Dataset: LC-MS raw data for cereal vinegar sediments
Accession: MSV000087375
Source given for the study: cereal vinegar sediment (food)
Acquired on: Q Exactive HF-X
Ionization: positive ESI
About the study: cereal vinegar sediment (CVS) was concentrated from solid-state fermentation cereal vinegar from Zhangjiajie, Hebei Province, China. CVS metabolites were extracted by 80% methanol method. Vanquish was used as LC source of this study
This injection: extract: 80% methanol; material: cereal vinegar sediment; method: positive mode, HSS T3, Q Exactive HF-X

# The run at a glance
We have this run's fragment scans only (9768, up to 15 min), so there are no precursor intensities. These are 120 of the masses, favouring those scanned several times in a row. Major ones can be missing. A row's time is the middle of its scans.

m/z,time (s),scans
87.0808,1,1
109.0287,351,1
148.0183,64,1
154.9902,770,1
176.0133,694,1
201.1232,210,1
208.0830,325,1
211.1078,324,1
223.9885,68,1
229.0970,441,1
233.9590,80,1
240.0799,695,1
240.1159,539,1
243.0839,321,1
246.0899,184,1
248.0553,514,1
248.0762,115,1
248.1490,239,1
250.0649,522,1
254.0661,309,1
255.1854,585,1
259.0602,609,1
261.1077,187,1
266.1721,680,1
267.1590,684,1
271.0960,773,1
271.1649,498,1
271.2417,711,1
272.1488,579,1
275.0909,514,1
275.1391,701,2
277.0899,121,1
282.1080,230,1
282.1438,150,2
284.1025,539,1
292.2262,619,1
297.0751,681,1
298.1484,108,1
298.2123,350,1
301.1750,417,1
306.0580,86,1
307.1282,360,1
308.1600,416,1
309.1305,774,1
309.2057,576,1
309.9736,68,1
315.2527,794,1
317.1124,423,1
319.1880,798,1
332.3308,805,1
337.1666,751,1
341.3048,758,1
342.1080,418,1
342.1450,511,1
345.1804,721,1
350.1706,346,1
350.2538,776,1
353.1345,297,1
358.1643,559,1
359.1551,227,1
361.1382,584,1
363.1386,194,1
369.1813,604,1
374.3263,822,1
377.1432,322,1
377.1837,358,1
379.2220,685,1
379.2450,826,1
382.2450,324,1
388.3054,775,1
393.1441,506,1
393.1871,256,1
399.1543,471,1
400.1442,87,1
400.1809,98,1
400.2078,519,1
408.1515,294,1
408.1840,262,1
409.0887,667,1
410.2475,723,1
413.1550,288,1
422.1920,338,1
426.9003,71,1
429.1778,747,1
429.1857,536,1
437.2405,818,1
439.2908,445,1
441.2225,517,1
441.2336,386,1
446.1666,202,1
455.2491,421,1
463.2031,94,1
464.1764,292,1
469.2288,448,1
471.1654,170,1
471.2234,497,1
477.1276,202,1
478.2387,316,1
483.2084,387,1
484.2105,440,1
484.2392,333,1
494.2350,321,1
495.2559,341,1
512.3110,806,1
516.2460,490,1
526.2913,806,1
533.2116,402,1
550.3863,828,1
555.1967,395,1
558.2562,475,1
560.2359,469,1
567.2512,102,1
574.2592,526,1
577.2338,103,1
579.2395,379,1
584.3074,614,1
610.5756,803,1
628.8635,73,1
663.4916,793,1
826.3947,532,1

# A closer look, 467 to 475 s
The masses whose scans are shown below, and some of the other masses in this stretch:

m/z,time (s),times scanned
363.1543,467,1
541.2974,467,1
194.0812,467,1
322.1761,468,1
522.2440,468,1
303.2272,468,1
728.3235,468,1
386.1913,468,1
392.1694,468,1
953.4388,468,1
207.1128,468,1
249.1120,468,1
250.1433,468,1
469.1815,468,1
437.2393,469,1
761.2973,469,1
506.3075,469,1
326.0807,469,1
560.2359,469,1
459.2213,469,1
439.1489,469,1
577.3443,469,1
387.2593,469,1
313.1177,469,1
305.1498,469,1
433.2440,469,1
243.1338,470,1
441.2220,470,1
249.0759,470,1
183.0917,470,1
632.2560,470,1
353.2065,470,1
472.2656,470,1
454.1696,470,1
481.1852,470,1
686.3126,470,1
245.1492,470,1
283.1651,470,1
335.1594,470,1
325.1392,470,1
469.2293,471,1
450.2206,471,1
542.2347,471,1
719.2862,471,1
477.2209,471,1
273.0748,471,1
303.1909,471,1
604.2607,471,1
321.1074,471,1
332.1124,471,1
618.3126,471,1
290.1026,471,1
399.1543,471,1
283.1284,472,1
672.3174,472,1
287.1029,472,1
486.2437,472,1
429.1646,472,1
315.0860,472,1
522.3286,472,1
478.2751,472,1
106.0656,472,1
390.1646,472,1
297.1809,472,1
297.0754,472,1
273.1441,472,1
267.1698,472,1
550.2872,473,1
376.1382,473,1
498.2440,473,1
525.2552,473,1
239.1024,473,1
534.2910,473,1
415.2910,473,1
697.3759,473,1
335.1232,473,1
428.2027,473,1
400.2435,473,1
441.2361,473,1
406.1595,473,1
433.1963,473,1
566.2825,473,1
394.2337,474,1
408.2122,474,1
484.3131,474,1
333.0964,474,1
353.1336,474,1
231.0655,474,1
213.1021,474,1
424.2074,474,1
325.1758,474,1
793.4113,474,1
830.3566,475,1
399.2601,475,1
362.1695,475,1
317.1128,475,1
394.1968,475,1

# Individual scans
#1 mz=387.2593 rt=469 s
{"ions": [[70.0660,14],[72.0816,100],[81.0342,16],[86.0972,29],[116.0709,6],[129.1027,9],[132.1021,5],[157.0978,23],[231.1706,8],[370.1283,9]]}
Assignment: Ion C18H35N4O5+, likely [M+H]+ of C18H34N4O5; structure open.
Annotated peaks: 231.1706: C11H23N2O3+; 157.0978: C7H13N2O2+; 132.1021: C6H14NO2+; 129.1027: C6H13N2O+; 116.0709: C5H10NO2+; 86.0972: C5H12N+; 81.0342: C5H5O+; 72.0816: C4H10N+; 70.0660: C4H8N+

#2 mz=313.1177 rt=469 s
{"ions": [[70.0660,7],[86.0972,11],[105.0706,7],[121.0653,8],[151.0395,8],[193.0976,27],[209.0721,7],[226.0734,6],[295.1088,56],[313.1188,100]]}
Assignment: Tentative composition C17H17N2O4+.
Annotated peaks: 313.1188: C17H17N2O4+ (precursor); 295.1088: C17H15N2O3+ (loss of H2O); 209.0721: C13H9N2O+; 193.0976: C10H13N2O2+; 151.0395: C8H7O3+; 121.0653: C8H9O+; 105.0706: C8H9+; 70.0660: C4H8N+

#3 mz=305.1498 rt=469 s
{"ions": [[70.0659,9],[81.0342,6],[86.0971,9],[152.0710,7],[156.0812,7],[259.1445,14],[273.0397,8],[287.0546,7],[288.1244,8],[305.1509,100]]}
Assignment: Tentative composition C16H21N2O4+. This ion alone may not settle the call.
Annotated peaks: 305.1509: C16H21N2O4+ (precursor); 288.1244: C16H18NO4+ (loss of NH3); 259.1445: C15H19N2O2+ (loss of CH2O2); 156.0812: C11H10N+; 152.0710: C8H10NO2+; 86.0971: C5H12N+; 81.0342: C5H5O+; 70.0659: C4H8N+

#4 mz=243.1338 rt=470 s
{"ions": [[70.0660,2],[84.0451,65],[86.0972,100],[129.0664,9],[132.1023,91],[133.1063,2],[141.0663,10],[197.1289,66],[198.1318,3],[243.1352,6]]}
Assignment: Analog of Pyroglutamylvaline (CC(C)C(NC(=O)C1CCC(=O)N1)C(=O)O); mass difference +14.0157, +CH2. Formula C11H18N2O4, [M+H]+. Likely change: one more CH2 (methylated form or homolog). The scaffold is a hypothesis.
Annotated peaks: 243.1352: C11H19N2O4+ (precursor); 197.1289: C10H17N2O2+ (loss of CH2O2); 132.1023: C6H14NO2+; 129.0664: C5H9N2O2+; 86.0972: C5H12N+; 84.0451: C4H6NO+; 70.0660: C4H8N+

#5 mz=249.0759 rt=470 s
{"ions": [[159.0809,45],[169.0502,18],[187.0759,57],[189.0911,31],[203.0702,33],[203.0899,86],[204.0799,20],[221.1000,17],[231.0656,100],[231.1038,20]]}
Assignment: The ion is C13H13O5+.
Annotated peaks: 231.0656: C13H11O4+ (loss of H2O); 204.0799: C12H12O3+•; 203.0702: C12H11O3+ (loss of CH2O2); 187.0759: C12H11O2+ (loss of CH2O3); 169.0502: C8H9O4+ (loss of C5H4O); 159.0809: C11H11O+ (loss of C2H2O4)

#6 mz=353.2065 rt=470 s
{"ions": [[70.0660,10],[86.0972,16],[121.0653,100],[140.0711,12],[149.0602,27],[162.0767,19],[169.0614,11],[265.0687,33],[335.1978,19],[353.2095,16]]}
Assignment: Ion C18H29N2O5+, likely [M+H]+ of C18H28N2O5; structure open.
Annotated peaks: 353.2095: C18H29N2O5+ (precursor); 335.1978: C18H27N2O4+ (loss of H2O); 169.0614: C7H9N2O3+; 162.0767: C6H12NO4+; 149.0602: C9H9O2+; 140.0711: C7H10NO2+; 121.0653: C8H9O+; 86.0972: C5H12N+; 70.0660: C4H8N+

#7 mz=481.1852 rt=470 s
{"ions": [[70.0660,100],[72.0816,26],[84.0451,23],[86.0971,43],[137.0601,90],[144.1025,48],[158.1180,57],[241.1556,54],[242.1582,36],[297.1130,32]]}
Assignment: Low-mass fragments fit 158.1180 C8H16NO2+, 144.1025 C7H14NO2+, 86.0971 C5H12N+, 84.0451 C4H6NO+, 72.0816 C4H10N+. Often a marker: 86.0971 (leucine or isoleucine immonium), 84.0451 (glutamate or glutamine fragment); isomers are possible.

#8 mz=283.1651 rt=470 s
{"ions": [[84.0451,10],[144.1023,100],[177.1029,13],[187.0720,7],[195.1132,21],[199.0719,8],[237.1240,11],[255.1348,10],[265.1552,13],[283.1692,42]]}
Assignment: Tentative composition C14H23N2O4+.
Annotated peaks: 283.1692: C14H23N2O4+ (precursor); 265.1552: C14H21N2O3+ (loss of H2O); 255.1348: C12H19N2O4+ (loss of C2H4); 237.1240: C12H17N2O3+ (loss of C2H6O); 199.0719: C8H11N2O4+ (loss of C6H12); 195.1132: C10H15N2O2+ (loss of C4H8O2); 187.0720: C7H11N2O4+ (loss of C7H12); 177.1029: C10H13N2O+; 144.1023: C7H14NO2+; 84.0451: C4H6NO+

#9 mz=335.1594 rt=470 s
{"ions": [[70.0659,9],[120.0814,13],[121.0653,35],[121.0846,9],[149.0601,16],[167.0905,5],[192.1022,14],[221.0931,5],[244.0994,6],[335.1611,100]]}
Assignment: Ion C17H23N2O5+, likely [M+H]+ of C17H22N2O5; structure open.
Annotated peaks: 335.1611: C17H23N2O5+ (precursor); 221.0931: C11H13N2O3+; 192.1022: C11H14NO2+; 149.0601: C9H9O2+; 121.0653: C8H9O+; 120.0814: C8H10N+; 70.0659: C4H8N+

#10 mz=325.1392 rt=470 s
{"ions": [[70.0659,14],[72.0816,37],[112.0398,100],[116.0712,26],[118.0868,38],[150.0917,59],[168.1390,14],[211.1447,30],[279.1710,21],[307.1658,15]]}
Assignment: Ion C15H21N2O6+, likely [M+H]+ of C15H20N2O6; structure open.
Annotated peaks: 211.1447: C11H19N2O2+; 168.1390: C10H18NO+; 150.0917: C9H12NO+; 118.0868: C5H12NO2+; 116.0712: C5H10NO2+; 112.0398: C5H6NO2+; 72.0816: C4H10N+; 70.0659: C4H8N+

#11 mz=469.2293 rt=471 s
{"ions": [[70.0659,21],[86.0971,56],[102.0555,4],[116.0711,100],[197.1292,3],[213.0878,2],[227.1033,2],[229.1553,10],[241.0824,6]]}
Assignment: The ion is C21H33N4O8+.
Annotated peaks: 241.0824: C10H13N2O5+; 229.1553: C11H21N2O3+; 116.0711: C5H10NO2+; 102.0555: C4H8NO2+; 86.0971: C5H12N+; 70.0659: C4H8N+

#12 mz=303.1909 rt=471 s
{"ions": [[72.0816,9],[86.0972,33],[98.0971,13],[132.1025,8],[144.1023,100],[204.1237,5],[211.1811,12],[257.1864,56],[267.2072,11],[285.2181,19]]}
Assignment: Ion C14H27N2O5+, likely [M+H]+ of C14H26N2O5; structure open.
Possible structures for C14H26N2O5 [M+H]+ (probability): 0.04 CCC(C)C(NC(=O)CNC(CC(C)C)C(=O)O)C(=O)O (in silico); 0.03 CCC(C)C(NCC(=O)NC(CC(C)C)C(=O)O)C(=O)O (in silico); 0.03 CC(C)CC(NCC(=O)NC(CC(C)C)C(=O)O)C(=O)O (in silico); 0.90 other
Annotated peaks: 257.1864: C13H25N2O3+ (loss of CH2O2); 211.1811: C12H23N2O+ (loss of C2H4O4); 204.1237: C9H18NO4+ (loss of C5H9NO); 144.1023: C7H14NO2+; 132.1025: C6H14NO2+; 98.0971: C6H12N+; 86.0972: C5H12N+; 72.0816: C4H10N+

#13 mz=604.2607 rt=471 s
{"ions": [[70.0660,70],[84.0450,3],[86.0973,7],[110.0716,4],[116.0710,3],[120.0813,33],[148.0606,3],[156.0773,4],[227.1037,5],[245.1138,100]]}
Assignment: The ion is C28H38N5O10+.
Annotated peaks: 245.1138: C10H17N2O5+; 227.1037: C10H15N2O4+; 120.0813: C8H10N+; 86.0973: C5H12N+; 70.0660: C4H8N+

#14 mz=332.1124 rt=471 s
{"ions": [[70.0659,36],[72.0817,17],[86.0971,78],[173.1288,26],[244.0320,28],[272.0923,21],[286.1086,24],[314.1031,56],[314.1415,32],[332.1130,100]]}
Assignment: The ion is C17H18NO6+.
Annotated peaks: 332.1130: C17H18NO6+ (precursor); 314.1031: C17H16NO5+ (loss of H2O); 286.1086: C16H16NO4+ (loss of CH2O2); 272.0923: C15H14NO4+ (loss of C2H4O2); 86.0971: C5H12N+; 72.0817: C4H10N+; 70.0659: C4H8N+

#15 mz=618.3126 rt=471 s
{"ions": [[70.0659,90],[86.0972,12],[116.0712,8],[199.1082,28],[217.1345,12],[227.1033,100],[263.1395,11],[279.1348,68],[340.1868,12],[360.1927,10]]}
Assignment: Tentatively CC(C)CC(NC(=O)C(CCC(=O)O)NC(=O)C1CCCN1)C(=O)N1CCCC1C(=O)NC(Cc1ccc(O)cc1)C(=O)O or a related isomer (C30H43N5O9, [M+H]+). Likely class: Polypeptides.
Annotated peaks: 360.1927: C19H26N3O4+; 279.1348: C14H19N2O4+; 263.1395: C14H19N2O3+; 227.1033: C10H15N2O4+; 217.1345: C13H17N2O+; 199.1082: C9H15N2O3+; 116.0712: C5H10NO2+; 86.0972: C5H12N+; 70.0659: C4H8N+

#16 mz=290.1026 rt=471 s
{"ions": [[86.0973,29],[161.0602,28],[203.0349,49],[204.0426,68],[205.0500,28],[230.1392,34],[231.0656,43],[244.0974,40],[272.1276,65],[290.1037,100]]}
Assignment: The ion is C15H16NO5+.
Annotated peaks: 290.1037: C15H16NO5+ (precursor); 244.0974: C14H14NO3+ (loss of CH2O2); 231.0656: C13H11O4+ (loss of C2H5NO); 205.0500: C11H9O4+ (loss of C4H7NO); 204.0426: C11H8O4+•; 203.0349: C11H7O4+ (loss of C4H9NO); 161.0602: C10H9O2+

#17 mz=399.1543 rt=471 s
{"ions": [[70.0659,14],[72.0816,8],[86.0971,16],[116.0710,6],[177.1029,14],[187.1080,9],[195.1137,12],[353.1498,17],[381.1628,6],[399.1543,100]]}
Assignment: Neutral losses: CH2O2 to 353.1498. Low-mass fragments fit 116.0710 C5H10NO2+, 86.0971 C5H12N+, 72.0816 C4H10N+, 70.0659 C4H8N+. Often a marker: 86.0971 (leucine or isoleucine immonium), 70.0659 (proline immonium); isomers are possible.

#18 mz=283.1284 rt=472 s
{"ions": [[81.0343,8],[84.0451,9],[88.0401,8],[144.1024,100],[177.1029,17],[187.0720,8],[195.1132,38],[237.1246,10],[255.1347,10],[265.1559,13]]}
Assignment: The ion is C13H19N2O5+.
Annotated peaks: 255.1347: C12H19N2O4+ (loss of CO); 237.1246: C12H17N2O3+ (loss of CH2O2); 195.1132: C10H15N2O2+ (loss of C3H4O3); 187.0720: C7H11N2O4+ (loss of C6H8O); 177.1029: C10H13N2O+; 144.1024: C7H14NO2+; 88.0401: C3H6NO2+; 84.0451: C4H6NO+; 81.0343: C5H5O+

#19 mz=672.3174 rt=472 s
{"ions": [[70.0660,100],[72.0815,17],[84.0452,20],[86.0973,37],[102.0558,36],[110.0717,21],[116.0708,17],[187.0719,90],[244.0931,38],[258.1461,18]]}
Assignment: Low-mass fragments fit 116.0708 C5H10NO2+, 110.0717 C5H8N3+, 102.0558 C4H8NO2+, 86.0973 C5H12N+, 84.0452 C4H6NO+, 72.0815 C4H10N+. Often a marker: 110.0717 (histidine immonium), 86.0973 (leucine or isoleucine immonium), 84.0452 (glutamate or glutamine fragment); isomers are possible.

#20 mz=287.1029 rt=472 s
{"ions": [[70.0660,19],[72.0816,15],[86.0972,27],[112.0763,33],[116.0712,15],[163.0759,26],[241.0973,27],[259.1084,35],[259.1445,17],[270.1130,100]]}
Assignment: Tentative composition C15H15N2O4+.
Annotated peaks: 259.1084: C14H15N2O3+ (loss of CO); 241.0973: C14H13N2O2+ (loss of CH2O2); 163.0759: C10H11O2+; 116.0712: C5H10NO2+; 112.0763: C6H10NO+; 70.0660: C4H8N+

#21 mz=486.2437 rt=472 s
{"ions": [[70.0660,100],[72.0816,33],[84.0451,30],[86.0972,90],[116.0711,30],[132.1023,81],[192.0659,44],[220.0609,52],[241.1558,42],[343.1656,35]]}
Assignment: Low-mass fragments fit 132.1023 C6H14NO2+, 116.0711 C5H10NO2+, 86.0972 C5H12N+, 84.0451 C4H6NO+, 72.0816 C4H10N+. Often a marker: 86.0972 (leucine or isoleucine immonium), 84.0451 (glutamate or glutamine fragment); isomers are possible.

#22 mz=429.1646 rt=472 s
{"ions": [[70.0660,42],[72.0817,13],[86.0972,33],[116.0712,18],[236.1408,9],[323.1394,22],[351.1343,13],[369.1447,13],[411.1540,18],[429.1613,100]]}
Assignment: Neutral losses: C2H4O2 to 369.1447. Low-mass fragments fit 116.0712 C5H10NO2+, 86.0972 C5H12N+. Often a marker: 86.0972 (leucine or isoleucine immonium); isomers are possible.

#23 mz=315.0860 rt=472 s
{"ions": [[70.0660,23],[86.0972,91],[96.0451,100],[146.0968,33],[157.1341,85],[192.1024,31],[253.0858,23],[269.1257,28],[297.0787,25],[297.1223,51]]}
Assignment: Reads as metal adduct ion.

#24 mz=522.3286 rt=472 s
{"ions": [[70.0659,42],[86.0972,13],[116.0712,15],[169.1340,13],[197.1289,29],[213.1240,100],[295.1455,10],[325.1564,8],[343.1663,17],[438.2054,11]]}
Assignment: Ion C26H44N5O6+, likely [M+H]+ of C26H43N5O6; structure open.
Annotated peaks: 213.1240: C10H17N2O3+; 197.1289: C10H17N2O2+; 169.1340: C9H17N2O+; 116.0712: C5H10NO2+; 86.0972: C5H12N+; 70.0659: C4H8N+

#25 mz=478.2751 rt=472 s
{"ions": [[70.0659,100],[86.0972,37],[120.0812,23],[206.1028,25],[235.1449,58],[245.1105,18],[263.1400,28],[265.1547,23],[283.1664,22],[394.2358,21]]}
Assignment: Low-mass fragments fit 120.0812 C8H10N+, 86.0972 C5H12N+, 70.0659 C4H8N+. Often a marker: 120.0812 (phenylalanine immonium), 86.0972 (leucine or isoleucine immonium), 70.0659 (proline immonium); isomers are possible.

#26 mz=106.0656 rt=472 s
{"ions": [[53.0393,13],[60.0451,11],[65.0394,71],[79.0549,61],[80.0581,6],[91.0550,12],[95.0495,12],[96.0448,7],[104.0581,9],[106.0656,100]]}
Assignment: Neutral losses: HCN to 79.0549. Low-mass fragments fit 91.0550 C7H7+, 79.0549 C6H7+, 53.0393 C4H5+. Often a marker: 91.0550 (benzyl or tropylium); isomers are possible.

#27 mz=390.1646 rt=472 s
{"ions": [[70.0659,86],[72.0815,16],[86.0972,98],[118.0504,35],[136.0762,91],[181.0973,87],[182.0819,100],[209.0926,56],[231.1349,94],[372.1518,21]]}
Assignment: Tentative composition C19H24N3O6+.
Annotated peaks: 231.1349: C10H19N2O4+; 209.0926: C10H13N2O3+; 182.0819: C9H12NO3+; 181.0973: C9H13N2O2+; 136.0762: C8H10NO+; 118.0504: C4H8NO3+; 86.0972: C5H12N+; 72.0815: C4H10N+; 70.0659: C4H8N+

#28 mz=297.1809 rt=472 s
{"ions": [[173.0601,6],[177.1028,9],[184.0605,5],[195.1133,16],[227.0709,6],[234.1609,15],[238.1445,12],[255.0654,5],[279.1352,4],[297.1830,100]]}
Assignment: Tentative composition C15H25N2O4+.

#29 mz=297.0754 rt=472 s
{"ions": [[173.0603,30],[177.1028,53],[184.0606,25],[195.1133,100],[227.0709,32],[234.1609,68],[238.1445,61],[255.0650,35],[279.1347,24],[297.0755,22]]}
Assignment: Neutral losses: C2H2O to 255.0650.

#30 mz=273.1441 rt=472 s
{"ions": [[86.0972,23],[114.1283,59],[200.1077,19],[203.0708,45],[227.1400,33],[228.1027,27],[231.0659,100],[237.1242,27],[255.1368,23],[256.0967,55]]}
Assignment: Tentative composition C12H21N2O5+. This ion alone may not settle the call.

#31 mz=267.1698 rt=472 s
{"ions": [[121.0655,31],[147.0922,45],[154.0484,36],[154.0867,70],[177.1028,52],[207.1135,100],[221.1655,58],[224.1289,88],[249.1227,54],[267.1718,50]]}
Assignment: The ion is C14H23N2O3+.
Annotated peaks: 267.1718: C14H23N2O3+ (precursor); 224.1289: C12H18NO3+ (loss of C2H5N); 221.1655: C13H21N2O+ (loss of CH2O2); 207.1135: C11H15N2O2+ (loss of C3H8O); 177.1028: C10H13N2O+ (loss of C4H10O2); 154.0867: C8H12NO2+; 147.0922: C9H11N2+; 121.0655: C8H9O+

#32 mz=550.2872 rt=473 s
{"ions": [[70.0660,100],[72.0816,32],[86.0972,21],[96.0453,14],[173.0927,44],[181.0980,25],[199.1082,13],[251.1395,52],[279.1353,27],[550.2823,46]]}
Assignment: Tentative composition C26H40N5O8+.
Annotated peaks: 279.1353: C14H19N2O4+; 251.1395: C13H19N2O3+; 199.1082: C9H15N2O3+; 181.0980: C9H13N2O2+; 173.0927: C7H13N2O3+; 96.0453: C5H6NO+; 86.0972: C5H12N+; 72.0816: C4H10N+; 70.0660: C4H8N+

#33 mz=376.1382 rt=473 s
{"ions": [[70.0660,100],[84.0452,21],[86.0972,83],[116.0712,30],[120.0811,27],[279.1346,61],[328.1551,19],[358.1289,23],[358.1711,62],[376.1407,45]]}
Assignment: Neutral losses: H2O to 358.1289. Low-mass fragments fit 120.0811 C8H10N+, 116.0712 C5H10NO2+, 86.0972 C5H12N+, 84.0452 C4H6NO+. Often a marker: 120.0811 (phenylalanine immonium), 86.0972 (leucine or isoleucine immonium), 84.0452 (glutamate or glutamine fragment); isomers are possible.

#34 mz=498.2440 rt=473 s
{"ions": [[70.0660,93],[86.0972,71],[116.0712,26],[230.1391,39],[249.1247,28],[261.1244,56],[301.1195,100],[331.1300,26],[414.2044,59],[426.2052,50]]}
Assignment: Low-mass fragments fit 116.0712 C5H10NO2+, 86.0972 C5H12N+, 70.0660 C4H8N+. Often a marker: 86.0972 (leucine or isoleucine immonium), 70.0660 (proline immonium); isomers are possible.

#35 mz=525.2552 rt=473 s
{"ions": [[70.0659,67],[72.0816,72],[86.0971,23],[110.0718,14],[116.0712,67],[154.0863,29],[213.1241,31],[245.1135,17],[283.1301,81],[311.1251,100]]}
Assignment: Low-mass fragments fit 116.0712 C5H10NO2+, 110.0718 C5H8N3+, 86.0971 C5H12N+, 72.0816 C4H10N+, 70.0659 C4H8N+. Often a marker: 86.0971 (leucine or isoleucine immonium), 70.0659 (proline immonium); isomers are possible.

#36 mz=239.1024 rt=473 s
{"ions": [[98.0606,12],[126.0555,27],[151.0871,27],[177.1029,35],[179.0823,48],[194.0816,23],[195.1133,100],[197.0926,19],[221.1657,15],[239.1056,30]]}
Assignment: Ion C11H15N2O4+, likely [M+H]+ of C11H14N2O4; structure open.
Annotated peaks: 239.1056: C11H15N2O4+ (precursor); 197.0926: C9H13N2O3+ (loss of C2H2O); 195.1133: C10H15N2O2+ (loss of CO2); 194.0816: C10H12NO3+ (loss of CH3NO); 179.0823: C9H11N2O2+ (loss of C2H4O2); 177.1029: C10H13N2O+ (loss of CH2O3); 151.0871: C8H11N2O+ (loss of C3H4O3); 126.0555: C6H8NO2+; 98.0606: C5H8NO+

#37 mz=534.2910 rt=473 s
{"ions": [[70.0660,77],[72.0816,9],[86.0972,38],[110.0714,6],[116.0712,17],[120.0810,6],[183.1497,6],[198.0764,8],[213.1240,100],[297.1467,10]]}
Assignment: Tentative composition C26H40N5O7+.
Annotated peaks: 297.1467: C14H21N2O5+; 213.1240: C10H17N2O3+; 198.0764: C9H12NO4+; 183.1497: C10H19N2O+; 120.0810: C8H10N+; 116.0712: C5H10NO2+; 110.0714: C5H8N3+; 86.0972: C5H12N+; 72.0816: C4H10N+; 70.0660: C4H8N+

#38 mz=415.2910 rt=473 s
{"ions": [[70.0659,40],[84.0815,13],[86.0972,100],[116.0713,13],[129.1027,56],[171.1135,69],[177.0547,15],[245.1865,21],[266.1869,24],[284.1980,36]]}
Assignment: Ion C20H39N4O5+, likely [M+H]+ of C20H38N4O5; structure open.
Annotated peaks: 284.1980: C14H26N3O3+; 266.1869: C14H24N3O2+; 245.1865: C12H25N2O3+; 177.0547: C10H9O3+; 171.1135: C8H15N2O2+; 129.1027: C6H13N2O+; 116.0713: C5H10NO2+; 86.0972: C5H12N+; 84.0815: C5H10N+; 70.0659: C4H8N+

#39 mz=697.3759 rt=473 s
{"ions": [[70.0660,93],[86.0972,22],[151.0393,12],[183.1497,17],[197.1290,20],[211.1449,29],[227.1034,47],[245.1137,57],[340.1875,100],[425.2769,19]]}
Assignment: Low-mass fragments fit 151.0393 C8H7O3+, 86.0972 C5H12N+, 70.0660 C4H8N+. Often a marker: 86.0972 (leucine or isoleucine immonium), 70.0660 (proline immonium); isomers are possible.

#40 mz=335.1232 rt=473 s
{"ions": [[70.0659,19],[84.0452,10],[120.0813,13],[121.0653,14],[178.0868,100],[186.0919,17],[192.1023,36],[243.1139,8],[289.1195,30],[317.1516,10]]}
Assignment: Ion C16H19N2O6+, likely [M+H]+ of C16H18N2O6; structure open.
Annotated peaks: 289.1195: C15H17N2O4+ (loss of CH2O2); 243.1139: C14H15N2O2+ (loss of C2H4O4); 192.1023: C11H14NO2+; 186.0919: C12H12NO+; 178.0868: C10H12NO2+; 121.0653: C8H9O+; 120.0813: C8H10N+; 84.0452: C4H6NO+; 70.0659: C4H8N+

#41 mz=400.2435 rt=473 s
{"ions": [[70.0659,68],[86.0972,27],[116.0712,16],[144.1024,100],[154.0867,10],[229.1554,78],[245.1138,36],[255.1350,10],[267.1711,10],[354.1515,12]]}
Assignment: Ion C19H34N3O6+, likely [M+H]+ of C19H33N3O6; structure open.
Annotated peaks: 267.1711: C14H23N2O3+; 255.1350: C12H19N2O4+; 245.1138: C10H17N2O5+; 229.1554: C11H21N2O3+; 154.0867: C8H12NO2+; 144.1024: C7H14NO2+; 116.0712: C5H10NO2+; 86.0972: C5H12N+; 70.0659: C4H8N+

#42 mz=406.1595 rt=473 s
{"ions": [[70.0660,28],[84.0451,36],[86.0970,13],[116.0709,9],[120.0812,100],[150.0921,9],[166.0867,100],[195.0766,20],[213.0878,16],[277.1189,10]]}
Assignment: The ion is C19H24N3O7+.
Annotated peaks: 277.1189: C14H17N2O4+; 213.0878: C9H13N2O4+; 195.0766: C9H11N2O3+; 166.0867: C9H12NO2+; 150.0921: C9H12NO+; 120.0812: C8H10N+; 116.0709: C5H10NO2+; 86.0970: C5H12N+; 84.0451: C4H6NO+; 70.0660: C4H8N+

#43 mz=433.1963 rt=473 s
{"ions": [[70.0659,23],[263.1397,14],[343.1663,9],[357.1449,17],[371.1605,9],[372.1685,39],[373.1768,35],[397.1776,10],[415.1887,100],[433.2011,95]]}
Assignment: Tentative composition C22H29N2O7+.
Annotated peaks: 433.2011: C22H29N2O7+ (precursor); 415.1887: C22H27N2O6+ (loss of H2O); 397.1776: C22H25N2O5+ (loss of 2 H2O); 373.1768: C20H25N2O5+ (loss of C2H4O2); 372.1685: C20H24N2O5+•; 357.1449: C19H21N2O5+ (loss of C3H8O2); 343.1663: C19H23N2O4+ (loss of C3H6O3); 263.1397: C14H19N2O3+; 70.0659: C4H8N+

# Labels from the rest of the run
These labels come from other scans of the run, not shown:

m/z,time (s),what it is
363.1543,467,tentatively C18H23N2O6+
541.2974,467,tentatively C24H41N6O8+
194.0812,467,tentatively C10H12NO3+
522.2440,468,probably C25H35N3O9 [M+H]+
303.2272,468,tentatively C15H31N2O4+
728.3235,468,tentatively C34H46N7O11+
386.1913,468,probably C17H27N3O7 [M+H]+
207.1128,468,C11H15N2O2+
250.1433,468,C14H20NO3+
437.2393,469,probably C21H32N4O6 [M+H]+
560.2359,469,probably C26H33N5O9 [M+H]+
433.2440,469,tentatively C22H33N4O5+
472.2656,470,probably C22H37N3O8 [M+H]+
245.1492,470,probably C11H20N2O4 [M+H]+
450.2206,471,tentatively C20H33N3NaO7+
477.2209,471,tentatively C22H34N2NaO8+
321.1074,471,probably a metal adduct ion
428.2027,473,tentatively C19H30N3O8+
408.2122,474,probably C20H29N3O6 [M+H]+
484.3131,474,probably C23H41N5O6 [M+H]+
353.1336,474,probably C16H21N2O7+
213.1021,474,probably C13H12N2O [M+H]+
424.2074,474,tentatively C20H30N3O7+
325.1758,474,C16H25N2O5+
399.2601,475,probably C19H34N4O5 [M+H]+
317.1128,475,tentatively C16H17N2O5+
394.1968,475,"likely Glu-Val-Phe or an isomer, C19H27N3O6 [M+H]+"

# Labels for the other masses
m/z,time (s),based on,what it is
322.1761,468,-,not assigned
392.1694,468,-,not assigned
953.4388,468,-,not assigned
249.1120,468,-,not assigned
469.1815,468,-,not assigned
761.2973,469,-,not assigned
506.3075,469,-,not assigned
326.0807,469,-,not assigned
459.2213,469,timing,probably [M+Na]+ of the molecule that gives 437.2393 (C21H32N4O6)
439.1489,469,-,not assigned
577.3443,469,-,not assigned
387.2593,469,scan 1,probably C18H34N4O5 [M+H]+
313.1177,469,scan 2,tentatively C17H17N2O4+
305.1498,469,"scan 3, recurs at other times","tentatively C16H21N2O4+ (perhaps background, or a peak's tail)"
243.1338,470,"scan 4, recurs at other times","probably C11H18N2O4 [M+H]+ (perhaps background, or a peak's tail)"
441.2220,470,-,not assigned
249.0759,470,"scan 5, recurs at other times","C13H13O5+ (perhaps background, or a peak's tail)"
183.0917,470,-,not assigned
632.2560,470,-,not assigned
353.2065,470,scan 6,probably C18H28N2O5 [M+H]+
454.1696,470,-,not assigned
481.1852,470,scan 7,not assigned
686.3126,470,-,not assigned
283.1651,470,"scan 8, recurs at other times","tentatively C14H23N2O4+ (perhaps background, or a peak's tail)"
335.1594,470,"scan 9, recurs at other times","probably C17H22N2O5 [M+H]+ (perhaps background, or a peak's tail)"
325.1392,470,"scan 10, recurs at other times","probably C15H20N2O6 [M+H]+ (perhaps background, or a peak's tail)"
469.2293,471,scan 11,C21H33N4O8+
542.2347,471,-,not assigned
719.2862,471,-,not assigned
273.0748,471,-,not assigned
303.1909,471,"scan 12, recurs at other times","probably C14H26N2O5 [M+H]+ (perhaps background, or a peak's tail)"
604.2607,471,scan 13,C28H38N5O10+
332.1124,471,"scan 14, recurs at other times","C17H18NO6+ (perhaps background, or a peak's tail)"
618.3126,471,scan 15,"tentatively CC(C)CC(NC(=O)C(CCC(=O)O)NC(=O)C1CCCN1)C(=O)N1CCCC1C(=O)NC(Cc1ccc(O)cc1)C(=O)O or an isomer, C30H43N5O9 [M+H]+"
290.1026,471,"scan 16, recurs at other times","C15H16NO5+ (perhaps background, or a peak's tail)"
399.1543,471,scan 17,not assigned
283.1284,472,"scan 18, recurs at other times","C13H19N2O5+ (perhaps background, or a peak's tail)"
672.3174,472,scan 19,not assigned
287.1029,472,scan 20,tentatively C15H15N2O4+
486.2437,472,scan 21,not assigned
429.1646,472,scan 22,not assigned
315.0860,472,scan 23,probably a metal adduct ion
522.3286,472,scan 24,probably C26H43N5O6 [M+H]+
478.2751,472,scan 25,not assigned
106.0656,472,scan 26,not assigned
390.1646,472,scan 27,tentatively C19H24N3O6+
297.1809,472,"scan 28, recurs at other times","tentatively C15H25N2O4+ (perhaps background, or a peak's tail)"
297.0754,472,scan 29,not assigned
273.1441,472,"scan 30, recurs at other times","tentatively C12H21N2O5+ (perhaps background, or a peak's tail)"
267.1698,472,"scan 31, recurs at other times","C14H23N2O3+ (perhaps background, or a peak's tail)"
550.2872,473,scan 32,tentatively C26H40N5O8+
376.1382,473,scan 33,not assigned
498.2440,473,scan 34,not assigned
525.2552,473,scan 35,not assigned
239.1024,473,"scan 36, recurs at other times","probably C11H14N2O4 [M+H]+ (perhaps background, or a peak's tail)"
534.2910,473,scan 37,tentatively C26H40N5O7+
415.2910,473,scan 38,probably C20H38N4O5 [M+H]+
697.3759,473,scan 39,not assigned
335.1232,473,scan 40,probably C16H18N2O6 [M+H]+
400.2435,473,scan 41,probably C19H33N3O6 [M+H]+
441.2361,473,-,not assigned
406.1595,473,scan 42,C19H24N3O7+
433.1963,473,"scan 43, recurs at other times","tentatively C22H29N2O7+ (perhaps background, or a peak's tail)"
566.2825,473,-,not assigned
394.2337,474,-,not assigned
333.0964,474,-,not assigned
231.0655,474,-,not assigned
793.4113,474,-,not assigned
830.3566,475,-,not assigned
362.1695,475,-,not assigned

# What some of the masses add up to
- At 469 s, 2 masses probably come from one molecule, C21H32N4O6: 437.2393 [M+H]+ and 459.2213 [M+Na]+.